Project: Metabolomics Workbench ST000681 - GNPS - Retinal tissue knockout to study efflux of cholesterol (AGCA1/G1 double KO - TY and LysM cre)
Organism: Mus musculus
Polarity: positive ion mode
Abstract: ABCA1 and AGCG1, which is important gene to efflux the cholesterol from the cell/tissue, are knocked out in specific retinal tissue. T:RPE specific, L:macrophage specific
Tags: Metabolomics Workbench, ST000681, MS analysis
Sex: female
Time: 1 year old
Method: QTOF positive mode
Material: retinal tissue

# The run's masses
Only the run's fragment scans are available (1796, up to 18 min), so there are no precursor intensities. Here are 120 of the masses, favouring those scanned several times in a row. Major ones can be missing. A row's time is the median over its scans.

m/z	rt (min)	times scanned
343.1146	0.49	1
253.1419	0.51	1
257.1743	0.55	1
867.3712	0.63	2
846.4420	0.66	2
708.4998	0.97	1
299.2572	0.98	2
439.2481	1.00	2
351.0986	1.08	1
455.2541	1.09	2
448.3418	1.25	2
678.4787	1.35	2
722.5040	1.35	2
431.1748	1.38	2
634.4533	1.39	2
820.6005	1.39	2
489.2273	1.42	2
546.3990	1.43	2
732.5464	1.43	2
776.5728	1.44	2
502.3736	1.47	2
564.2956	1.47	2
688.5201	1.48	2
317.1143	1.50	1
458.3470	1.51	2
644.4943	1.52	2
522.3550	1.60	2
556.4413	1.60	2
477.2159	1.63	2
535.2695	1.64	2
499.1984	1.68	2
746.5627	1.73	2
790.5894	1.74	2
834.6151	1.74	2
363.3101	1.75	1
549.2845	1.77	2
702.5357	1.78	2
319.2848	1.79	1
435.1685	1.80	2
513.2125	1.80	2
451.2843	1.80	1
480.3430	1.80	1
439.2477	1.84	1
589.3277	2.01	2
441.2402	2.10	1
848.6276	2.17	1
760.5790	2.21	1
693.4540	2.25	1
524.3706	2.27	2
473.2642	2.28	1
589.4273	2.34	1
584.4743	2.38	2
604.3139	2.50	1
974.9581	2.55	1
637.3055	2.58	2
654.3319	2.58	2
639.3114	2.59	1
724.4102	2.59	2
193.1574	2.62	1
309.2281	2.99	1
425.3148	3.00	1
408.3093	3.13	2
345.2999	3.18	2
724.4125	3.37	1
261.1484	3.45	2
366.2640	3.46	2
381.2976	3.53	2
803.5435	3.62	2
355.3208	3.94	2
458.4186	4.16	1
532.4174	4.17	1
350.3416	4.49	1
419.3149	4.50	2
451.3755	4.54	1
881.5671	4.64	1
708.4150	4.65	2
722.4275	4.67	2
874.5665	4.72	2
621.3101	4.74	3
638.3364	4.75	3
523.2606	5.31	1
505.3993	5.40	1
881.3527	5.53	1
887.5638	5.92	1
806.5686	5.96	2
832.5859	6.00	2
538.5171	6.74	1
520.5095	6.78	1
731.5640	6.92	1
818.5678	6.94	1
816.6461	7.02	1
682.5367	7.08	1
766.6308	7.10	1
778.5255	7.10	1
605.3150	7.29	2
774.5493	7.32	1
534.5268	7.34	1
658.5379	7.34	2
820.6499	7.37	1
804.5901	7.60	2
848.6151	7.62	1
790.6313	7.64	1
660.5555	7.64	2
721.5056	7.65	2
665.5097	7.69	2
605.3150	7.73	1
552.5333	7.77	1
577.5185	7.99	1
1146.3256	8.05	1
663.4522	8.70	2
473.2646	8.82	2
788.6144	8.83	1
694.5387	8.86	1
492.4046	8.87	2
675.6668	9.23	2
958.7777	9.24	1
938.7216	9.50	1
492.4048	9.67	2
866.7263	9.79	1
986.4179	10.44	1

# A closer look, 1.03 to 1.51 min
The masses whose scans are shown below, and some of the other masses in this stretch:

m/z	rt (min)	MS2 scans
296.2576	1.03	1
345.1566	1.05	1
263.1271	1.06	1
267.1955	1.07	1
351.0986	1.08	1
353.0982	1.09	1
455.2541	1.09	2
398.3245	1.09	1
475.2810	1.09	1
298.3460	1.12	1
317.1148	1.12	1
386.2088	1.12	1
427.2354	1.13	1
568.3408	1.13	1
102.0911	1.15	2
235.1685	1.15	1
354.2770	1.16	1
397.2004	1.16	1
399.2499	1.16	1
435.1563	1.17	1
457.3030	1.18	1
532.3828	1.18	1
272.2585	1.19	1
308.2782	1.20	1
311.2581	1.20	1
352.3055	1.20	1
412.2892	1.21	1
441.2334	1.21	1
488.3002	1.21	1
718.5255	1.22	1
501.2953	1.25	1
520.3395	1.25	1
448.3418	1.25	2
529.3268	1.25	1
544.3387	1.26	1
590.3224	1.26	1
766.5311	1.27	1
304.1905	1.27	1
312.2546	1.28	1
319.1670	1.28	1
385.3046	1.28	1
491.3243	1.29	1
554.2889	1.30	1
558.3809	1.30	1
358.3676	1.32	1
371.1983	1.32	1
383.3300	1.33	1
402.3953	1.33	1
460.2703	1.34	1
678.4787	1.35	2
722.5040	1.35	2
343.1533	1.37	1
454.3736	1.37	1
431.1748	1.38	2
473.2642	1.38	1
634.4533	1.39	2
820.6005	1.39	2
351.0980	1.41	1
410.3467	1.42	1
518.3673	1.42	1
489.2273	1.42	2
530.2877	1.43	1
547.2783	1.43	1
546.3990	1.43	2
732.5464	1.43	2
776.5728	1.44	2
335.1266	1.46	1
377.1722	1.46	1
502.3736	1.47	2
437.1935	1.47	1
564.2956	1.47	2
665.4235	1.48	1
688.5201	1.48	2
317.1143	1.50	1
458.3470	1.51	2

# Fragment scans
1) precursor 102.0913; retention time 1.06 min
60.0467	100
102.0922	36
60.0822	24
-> Best ion formula, uncertain: C5H12NO+.

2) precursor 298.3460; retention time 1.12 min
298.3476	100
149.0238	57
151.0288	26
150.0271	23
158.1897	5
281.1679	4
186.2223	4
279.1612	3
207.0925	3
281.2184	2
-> Best ion formula, uncertain: C20H44N+. Some main peaks are unassigned, so the spectrum may be mixed.

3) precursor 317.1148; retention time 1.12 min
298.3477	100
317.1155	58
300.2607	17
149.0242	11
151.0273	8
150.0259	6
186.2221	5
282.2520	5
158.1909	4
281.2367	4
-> Composition C16H22KO4+; not identified further. This scan alone may not settle the call. Some main peaks are unassigned, so the spectrum may be mixed.

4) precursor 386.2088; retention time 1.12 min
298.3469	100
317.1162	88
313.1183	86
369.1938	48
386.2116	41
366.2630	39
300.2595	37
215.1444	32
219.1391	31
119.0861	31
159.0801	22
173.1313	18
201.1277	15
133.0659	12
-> Small ions: 173.1313 C13H17+, 119.0861 C9H11+.

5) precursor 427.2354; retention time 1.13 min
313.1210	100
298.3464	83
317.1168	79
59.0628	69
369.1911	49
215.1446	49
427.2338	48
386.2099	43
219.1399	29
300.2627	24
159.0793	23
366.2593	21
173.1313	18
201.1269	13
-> Small ions: 173.1313 C13H17+.

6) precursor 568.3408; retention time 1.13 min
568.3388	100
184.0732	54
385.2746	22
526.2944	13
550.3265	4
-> Composition C30H51NO7P+; not identified further. Confidence 1.00.
Fragment ions:
  184.0732 = C5H15NO4P+
  385.2746 = C25H37O3+
  526.2944 = C27H45NO7P+ (C3H6 lost)
  550.3265 = C30H49NO6P+ (H2O lost)
  568.3388 = C30H51NO7P+ (precursor)

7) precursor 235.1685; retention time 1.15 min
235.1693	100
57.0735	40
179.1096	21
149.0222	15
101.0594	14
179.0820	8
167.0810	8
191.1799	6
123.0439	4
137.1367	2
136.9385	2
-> C15H23O2+; most likely C15H22O2 as [M+H]+. No structure assigned.

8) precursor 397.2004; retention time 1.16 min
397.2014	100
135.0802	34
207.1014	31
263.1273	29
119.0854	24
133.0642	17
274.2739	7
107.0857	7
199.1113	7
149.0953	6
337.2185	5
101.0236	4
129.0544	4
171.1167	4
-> Best ion formula, uncertain: C24H29O5+. Confidence 0.58.
Structure candidates for C24H30O6 [M+H-H2O]+, most likely first:
  Dimethyldibenzylidene sorbitol, Cc1ccc(C2OC3COC(c4ccc(C)c(C)c4)OC3C(C(O)CO)O2)cc1C 0.10
  Cc1cc(C)cc(C2OC3COC(c4cc(C)cc(C)c4)OC3C(C(O)CO)O2)c1 0.03
  none of these 0.87
Fragment ions:
  101.0236 = C4H5O3+
  107.0857 = C8H11+
  119.0854 = C9H11+
  129.0544 = C6H9O3+
  133.0642 = C9H9O+
  135.0802 = C9H11O+
  149.0953 = C10H13O+
  171.1167 = C13H15+
  199.1113 = C14H15O+
  207.1014 = C12H15O3+
  263.1273 = C15H19O4+
  397.2014 = C24H29O5+ (precursor)

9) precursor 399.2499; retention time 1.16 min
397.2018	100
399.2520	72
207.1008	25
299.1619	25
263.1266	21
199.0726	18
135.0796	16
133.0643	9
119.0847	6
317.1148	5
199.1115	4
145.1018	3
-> Best ion formula, uncertain: C18H40O7P+. This scan alone may not settle the call.

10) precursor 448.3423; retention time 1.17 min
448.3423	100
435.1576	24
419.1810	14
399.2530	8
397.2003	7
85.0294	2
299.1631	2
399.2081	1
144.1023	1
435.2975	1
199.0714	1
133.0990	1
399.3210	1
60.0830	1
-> Best ion formula, uncertain: C27H46NO4+.

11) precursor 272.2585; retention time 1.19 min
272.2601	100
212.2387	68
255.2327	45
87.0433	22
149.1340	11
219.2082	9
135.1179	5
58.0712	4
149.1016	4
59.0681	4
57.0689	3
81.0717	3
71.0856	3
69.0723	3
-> Precursor loses NH3 to 255.2327. Small ions: 87.0433 C4H7O2+.

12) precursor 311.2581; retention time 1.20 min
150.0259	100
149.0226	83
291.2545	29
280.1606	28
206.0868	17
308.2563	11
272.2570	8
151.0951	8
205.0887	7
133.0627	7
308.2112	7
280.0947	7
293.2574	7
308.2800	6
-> Best ion formula, uncertain: C19H35O3+. Some main peaks are unassigned, so the spectrum may be mixed.

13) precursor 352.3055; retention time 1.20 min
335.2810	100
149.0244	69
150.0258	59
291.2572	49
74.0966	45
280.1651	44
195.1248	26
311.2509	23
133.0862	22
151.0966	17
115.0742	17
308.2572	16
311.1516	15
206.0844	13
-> Small ions: 133.0862 C6H13O3+, 74.0966 C4H12N+. Often a marker: 133.0862 (polyethylene glycol unit); isomers are possible.

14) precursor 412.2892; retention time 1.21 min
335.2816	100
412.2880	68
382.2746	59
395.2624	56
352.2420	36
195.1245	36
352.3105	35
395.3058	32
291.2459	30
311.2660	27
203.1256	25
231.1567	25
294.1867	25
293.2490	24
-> Precursor loses NH3 to 395.2624.

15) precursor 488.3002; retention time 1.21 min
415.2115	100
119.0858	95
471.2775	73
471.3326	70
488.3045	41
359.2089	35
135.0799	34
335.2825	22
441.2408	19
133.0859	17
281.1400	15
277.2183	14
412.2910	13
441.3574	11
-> Small ions: 133.0859 C6H13O3+, 119.0858 C9H11+. Often a marker: 133.0859 (polyethylene glycol unit); isomers are possible.

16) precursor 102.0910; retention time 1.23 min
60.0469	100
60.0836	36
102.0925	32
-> Best ion formula, uncertain: C5H12NO+. Some main peaks are unassigned, so the spectrum may be mixed.

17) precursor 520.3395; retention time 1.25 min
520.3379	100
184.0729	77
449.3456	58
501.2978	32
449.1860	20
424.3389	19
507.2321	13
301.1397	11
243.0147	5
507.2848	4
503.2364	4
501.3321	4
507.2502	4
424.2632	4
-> A weak lead: LPC 18:2, C26H50NO7P, [M+H]+.

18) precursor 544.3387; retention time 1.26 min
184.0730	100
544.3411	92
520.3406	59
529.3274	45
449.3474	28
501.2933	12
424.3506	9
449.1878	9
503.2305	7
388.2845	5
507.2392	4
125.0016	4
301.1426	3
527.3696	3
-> C28H51NO7P+; most likely C28H50NO7P as [M+H]+. No structure assigned.

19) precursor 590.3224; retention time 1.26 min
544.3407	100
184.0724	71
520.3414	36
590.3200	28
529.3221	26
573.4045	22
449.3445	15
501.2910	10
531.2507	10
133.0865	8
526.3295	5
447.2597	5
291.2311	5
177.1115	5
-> Composition C30H50NNaO7P+; not identified further. Another ion of the same compound would help confirm this.

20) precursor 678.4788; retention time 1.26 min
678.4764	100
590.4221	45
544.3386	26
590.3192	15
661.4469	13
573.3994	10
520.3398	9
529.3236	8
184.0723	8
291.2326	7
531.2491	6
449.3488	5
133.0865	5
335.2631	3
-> Best ion formula, uncertain: C35H68NO11+. Confidence 0.75.
Fragment ions:
  133.0865 = C6H13O3+
  291.2326 = C19H31O2+
  449.3488 = C24H49O7+
  573.3994 = C31H57O9+
  590.4221 = C31H60NO9+ (C4H8O2 lost)
  678.4764 = C35H68NO11+ (precursor)

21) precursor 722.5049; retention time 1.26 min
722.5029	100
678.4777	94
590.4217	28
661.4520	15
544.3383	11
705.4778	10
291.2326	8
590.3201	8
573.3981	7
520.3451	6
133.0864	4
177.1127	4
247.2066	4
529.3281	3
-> Composition C37H72NO12+; not identified further. Confidence 0.92.
Fragment ions:
  133.0864 = C6H13O3+
  177.1127 = C8H17O4+
  247.2066 = C17H27O+
  291.2326 = C19H31O2+
  520.3451 = C26H50NO9+
  573.3981 = C31H57O9+
  661.4520 = C35H65O11+ (C2H7NO lost)
  678.4777 = C35H68NO11+ (C2H4O lost)
  705.4778 = C37H69O12+ (NH3 lost)
  722.5029 = C37H72NO12+ (precursor)

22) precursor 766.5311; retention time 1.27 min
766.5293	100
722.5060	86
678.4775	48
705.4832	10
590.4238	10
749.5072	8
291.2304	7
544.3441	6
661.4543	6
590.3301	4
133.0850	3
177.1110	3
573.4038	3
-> Best ion formula, uncertain: C39H76NO13+. Confidence 0.70.
Fragment ions:
  291.2304 = C19H31O2+
  590.4238 = C31H60NO9+
  678.4775 = C35H68NO11+ (C4H8O2 lost)
  722.5060 = C37H72NO12+ (C2H4O lost)
  749.5072 = C39H73O13+ (NH3 lost)
  766.5293 = C39H76NO13+ (precursor)

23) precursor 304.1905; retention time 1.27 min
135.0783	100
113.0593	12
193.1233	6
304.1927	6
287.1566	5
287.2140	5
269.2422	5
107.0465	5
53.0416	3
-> Best ion formula, uncertain: C18H26NO3+. This scan alone may not settle the call. Some main peaks are unassigned, so the spectrum may be mixed.

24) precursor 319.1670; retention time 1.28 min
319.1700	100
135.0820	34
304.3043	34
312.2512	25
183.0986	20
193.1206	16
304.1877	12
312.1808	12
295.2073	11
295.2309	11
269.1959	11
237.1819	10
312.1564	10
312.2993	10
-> Unassigned.

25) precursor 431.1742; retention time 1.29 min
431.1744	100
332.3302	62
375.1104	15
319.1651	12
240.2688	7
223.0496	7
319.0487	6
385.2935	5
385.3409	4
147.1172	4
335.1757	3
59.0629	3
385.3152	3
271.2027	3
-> Precursor loses C4H8 to 375.1104. Small ions: 147.1172 C11H15+.

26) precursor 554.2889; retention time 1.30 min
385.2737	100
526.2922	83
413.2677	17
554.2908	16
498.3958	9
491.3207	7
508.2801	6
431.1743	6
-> Precursor loses CO to 526.2922, C2H8NO4P to 413.2677.

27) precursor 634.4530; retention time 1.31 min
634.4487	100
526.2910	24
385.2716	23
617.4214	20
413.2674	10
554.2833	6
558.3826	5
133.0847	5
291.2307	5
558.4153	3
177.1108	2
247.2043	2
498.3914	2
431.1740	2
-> Best ion formula, uncertain: C33H64NO10+. This scan alone may not settle the call.

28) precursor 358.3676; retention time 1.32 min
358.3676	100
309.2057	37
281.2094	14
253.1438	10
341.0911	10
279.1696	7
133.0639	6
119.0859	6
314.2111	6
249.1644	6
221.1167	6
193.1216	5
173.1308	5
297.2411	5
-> Small ions: 119.0859 C9H11+.

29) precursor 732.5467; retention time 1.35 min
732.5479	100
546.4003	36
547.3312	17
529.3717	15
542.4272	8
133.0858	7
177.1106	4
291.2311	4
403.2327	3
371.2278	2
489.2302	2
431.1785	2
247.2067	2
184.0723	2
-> Best ion formula, uncertain: C36H78NO13+. This scan alone may not settle the call.

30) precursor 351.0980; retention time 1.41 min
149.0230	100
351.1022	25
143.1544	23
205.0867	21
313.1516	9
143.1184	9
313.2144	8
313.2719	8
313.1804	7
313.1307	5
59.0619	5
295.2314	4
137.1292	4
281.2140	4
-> Small ions: 143.1544 C8H19N2+, 143.1184 C7H15N2O+.

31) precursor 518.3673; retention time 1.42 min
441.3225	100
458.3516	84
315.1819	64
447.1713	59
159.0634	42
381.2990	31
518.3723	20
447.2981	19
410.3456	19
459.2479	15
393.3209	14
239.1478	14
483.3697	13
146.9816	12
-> Best ion formula, uncertain: C27H52NO8+. This spectrum alone may not be enough to confirm it.

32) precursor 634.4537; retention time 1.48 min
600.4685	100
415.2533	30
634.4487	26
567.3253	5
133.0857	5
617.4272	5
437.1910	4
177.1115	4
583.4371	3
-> Best ion formula, uncertain: C33H64NO10+. This scan alone may not settle the call. Some main peaks are unassigned, so the spectrum may be mixed.

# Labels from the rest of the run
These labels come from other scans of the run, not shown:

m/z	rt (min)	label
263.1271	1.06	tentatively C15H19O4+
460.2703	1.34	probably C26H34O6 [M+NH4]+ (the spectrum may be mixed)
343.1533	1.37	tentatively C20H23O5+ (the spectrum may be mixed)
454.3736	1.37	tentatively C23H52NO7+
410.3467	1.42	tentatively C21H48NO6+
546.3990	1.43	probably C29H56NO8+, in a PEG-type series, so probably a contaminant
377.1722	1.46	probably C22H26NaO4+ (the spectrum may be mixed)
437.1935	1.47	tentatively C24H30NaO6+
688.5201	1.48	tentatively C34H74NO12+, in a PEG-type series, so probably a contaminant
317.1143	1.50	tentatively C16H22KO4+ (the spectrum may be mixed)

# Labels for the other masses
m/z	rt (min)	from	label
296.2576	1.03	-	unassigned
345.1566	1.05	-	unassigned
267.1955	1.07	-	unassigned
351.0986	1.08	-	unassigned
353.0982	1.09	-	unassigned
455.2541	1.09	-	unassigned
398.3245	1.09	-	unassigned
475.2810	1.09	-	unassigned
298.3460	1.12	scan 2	tentatively C20H44N+ (the spectrum may be mixed)
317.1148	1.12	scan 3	probably C16H22KO4+ (the spectrum may be mixed)
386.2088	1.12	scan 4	unassigned
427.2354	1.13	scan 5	unassigned
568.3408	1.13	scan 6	C30H51NO7P+
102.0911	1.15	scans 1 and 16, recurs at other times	tentatively C5H12NO+ (perhaps background, or a peak's tail)
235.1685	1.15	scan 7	probably C15H22O2 [M+H]+
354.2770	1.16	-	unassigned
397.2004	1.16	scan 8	tentatively C24H29O5+
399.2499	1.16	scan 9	tentatively C18H40O7P+
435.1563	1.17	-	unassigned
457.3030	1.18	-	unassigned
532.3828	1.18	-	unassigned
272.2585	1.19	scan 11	unassigned
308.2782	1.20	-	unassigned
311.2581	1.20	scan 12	tentatively C19H35O3+ (the spectrum may be mixed)
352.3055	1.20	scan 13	unassigned
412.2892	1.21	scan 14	unassigned
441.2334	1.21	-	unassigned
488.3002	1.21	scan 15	unassigned
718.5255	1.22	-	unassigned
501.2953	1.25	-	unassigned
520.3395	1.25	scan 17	tentatively LPC 18:2, C26H50NO7P [M+H]+
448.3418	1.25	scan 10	tentatively C27H46NO4+
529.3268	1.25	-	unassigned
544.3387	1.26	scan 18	probably C28H50NO7P [M+H]+
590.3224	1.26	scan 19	probably C30H50NNaO7P+
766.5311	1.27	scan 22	tentatively C39H76NO13+, in a PEG-type series, so probably a contaminant
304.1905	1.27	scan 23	tentatively C18H26NO3+ (the spectrum may be mixed)
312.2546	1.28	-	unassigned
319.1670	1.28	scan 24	unassigned
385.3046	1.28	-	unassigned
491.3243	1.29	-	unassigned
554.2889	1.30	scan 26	unassigned
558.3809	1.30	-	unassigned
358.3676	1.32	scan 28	unassigned
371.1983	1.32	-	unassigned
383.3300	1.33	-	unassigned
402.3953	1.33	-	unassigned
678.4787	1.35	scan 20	tentatively C35H68NO11+, in a PEG-type series, so probably a contaminant
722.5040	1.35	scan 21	C37H72NO12+, in a PEG-type series, so probably a contaminant
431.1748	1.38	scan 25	unassigned
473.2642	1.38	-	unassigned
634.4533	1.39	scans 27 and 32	tentatively C33H64NO10+, in a PEG-type series, so probably a contaminant
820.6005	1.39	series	probably an ethoxylated polymer, in a series with steps of C2H4O
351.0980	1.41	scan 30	unassigned
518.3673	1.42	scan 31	tentatively C27H52NO8+
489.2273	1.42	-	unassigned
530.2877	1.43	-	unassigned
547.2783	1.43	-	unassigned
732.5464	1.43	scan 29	tentatively C36H78NO13+, in a PEG-type series, so probably a contaminant
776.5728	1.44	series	probably an ethoxylated polymer, in a series with steps of C2H4O
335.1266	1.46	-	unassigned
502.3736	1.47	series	probably an ethoxylated polymer, in a series with steps of C2H4O
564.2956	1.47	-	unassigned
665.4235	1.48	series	probably an ethoxylated polymer, in a series with steps of C2H4O
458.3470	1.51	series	probably an ethoxylated polymer, in a series with steps of C2H4O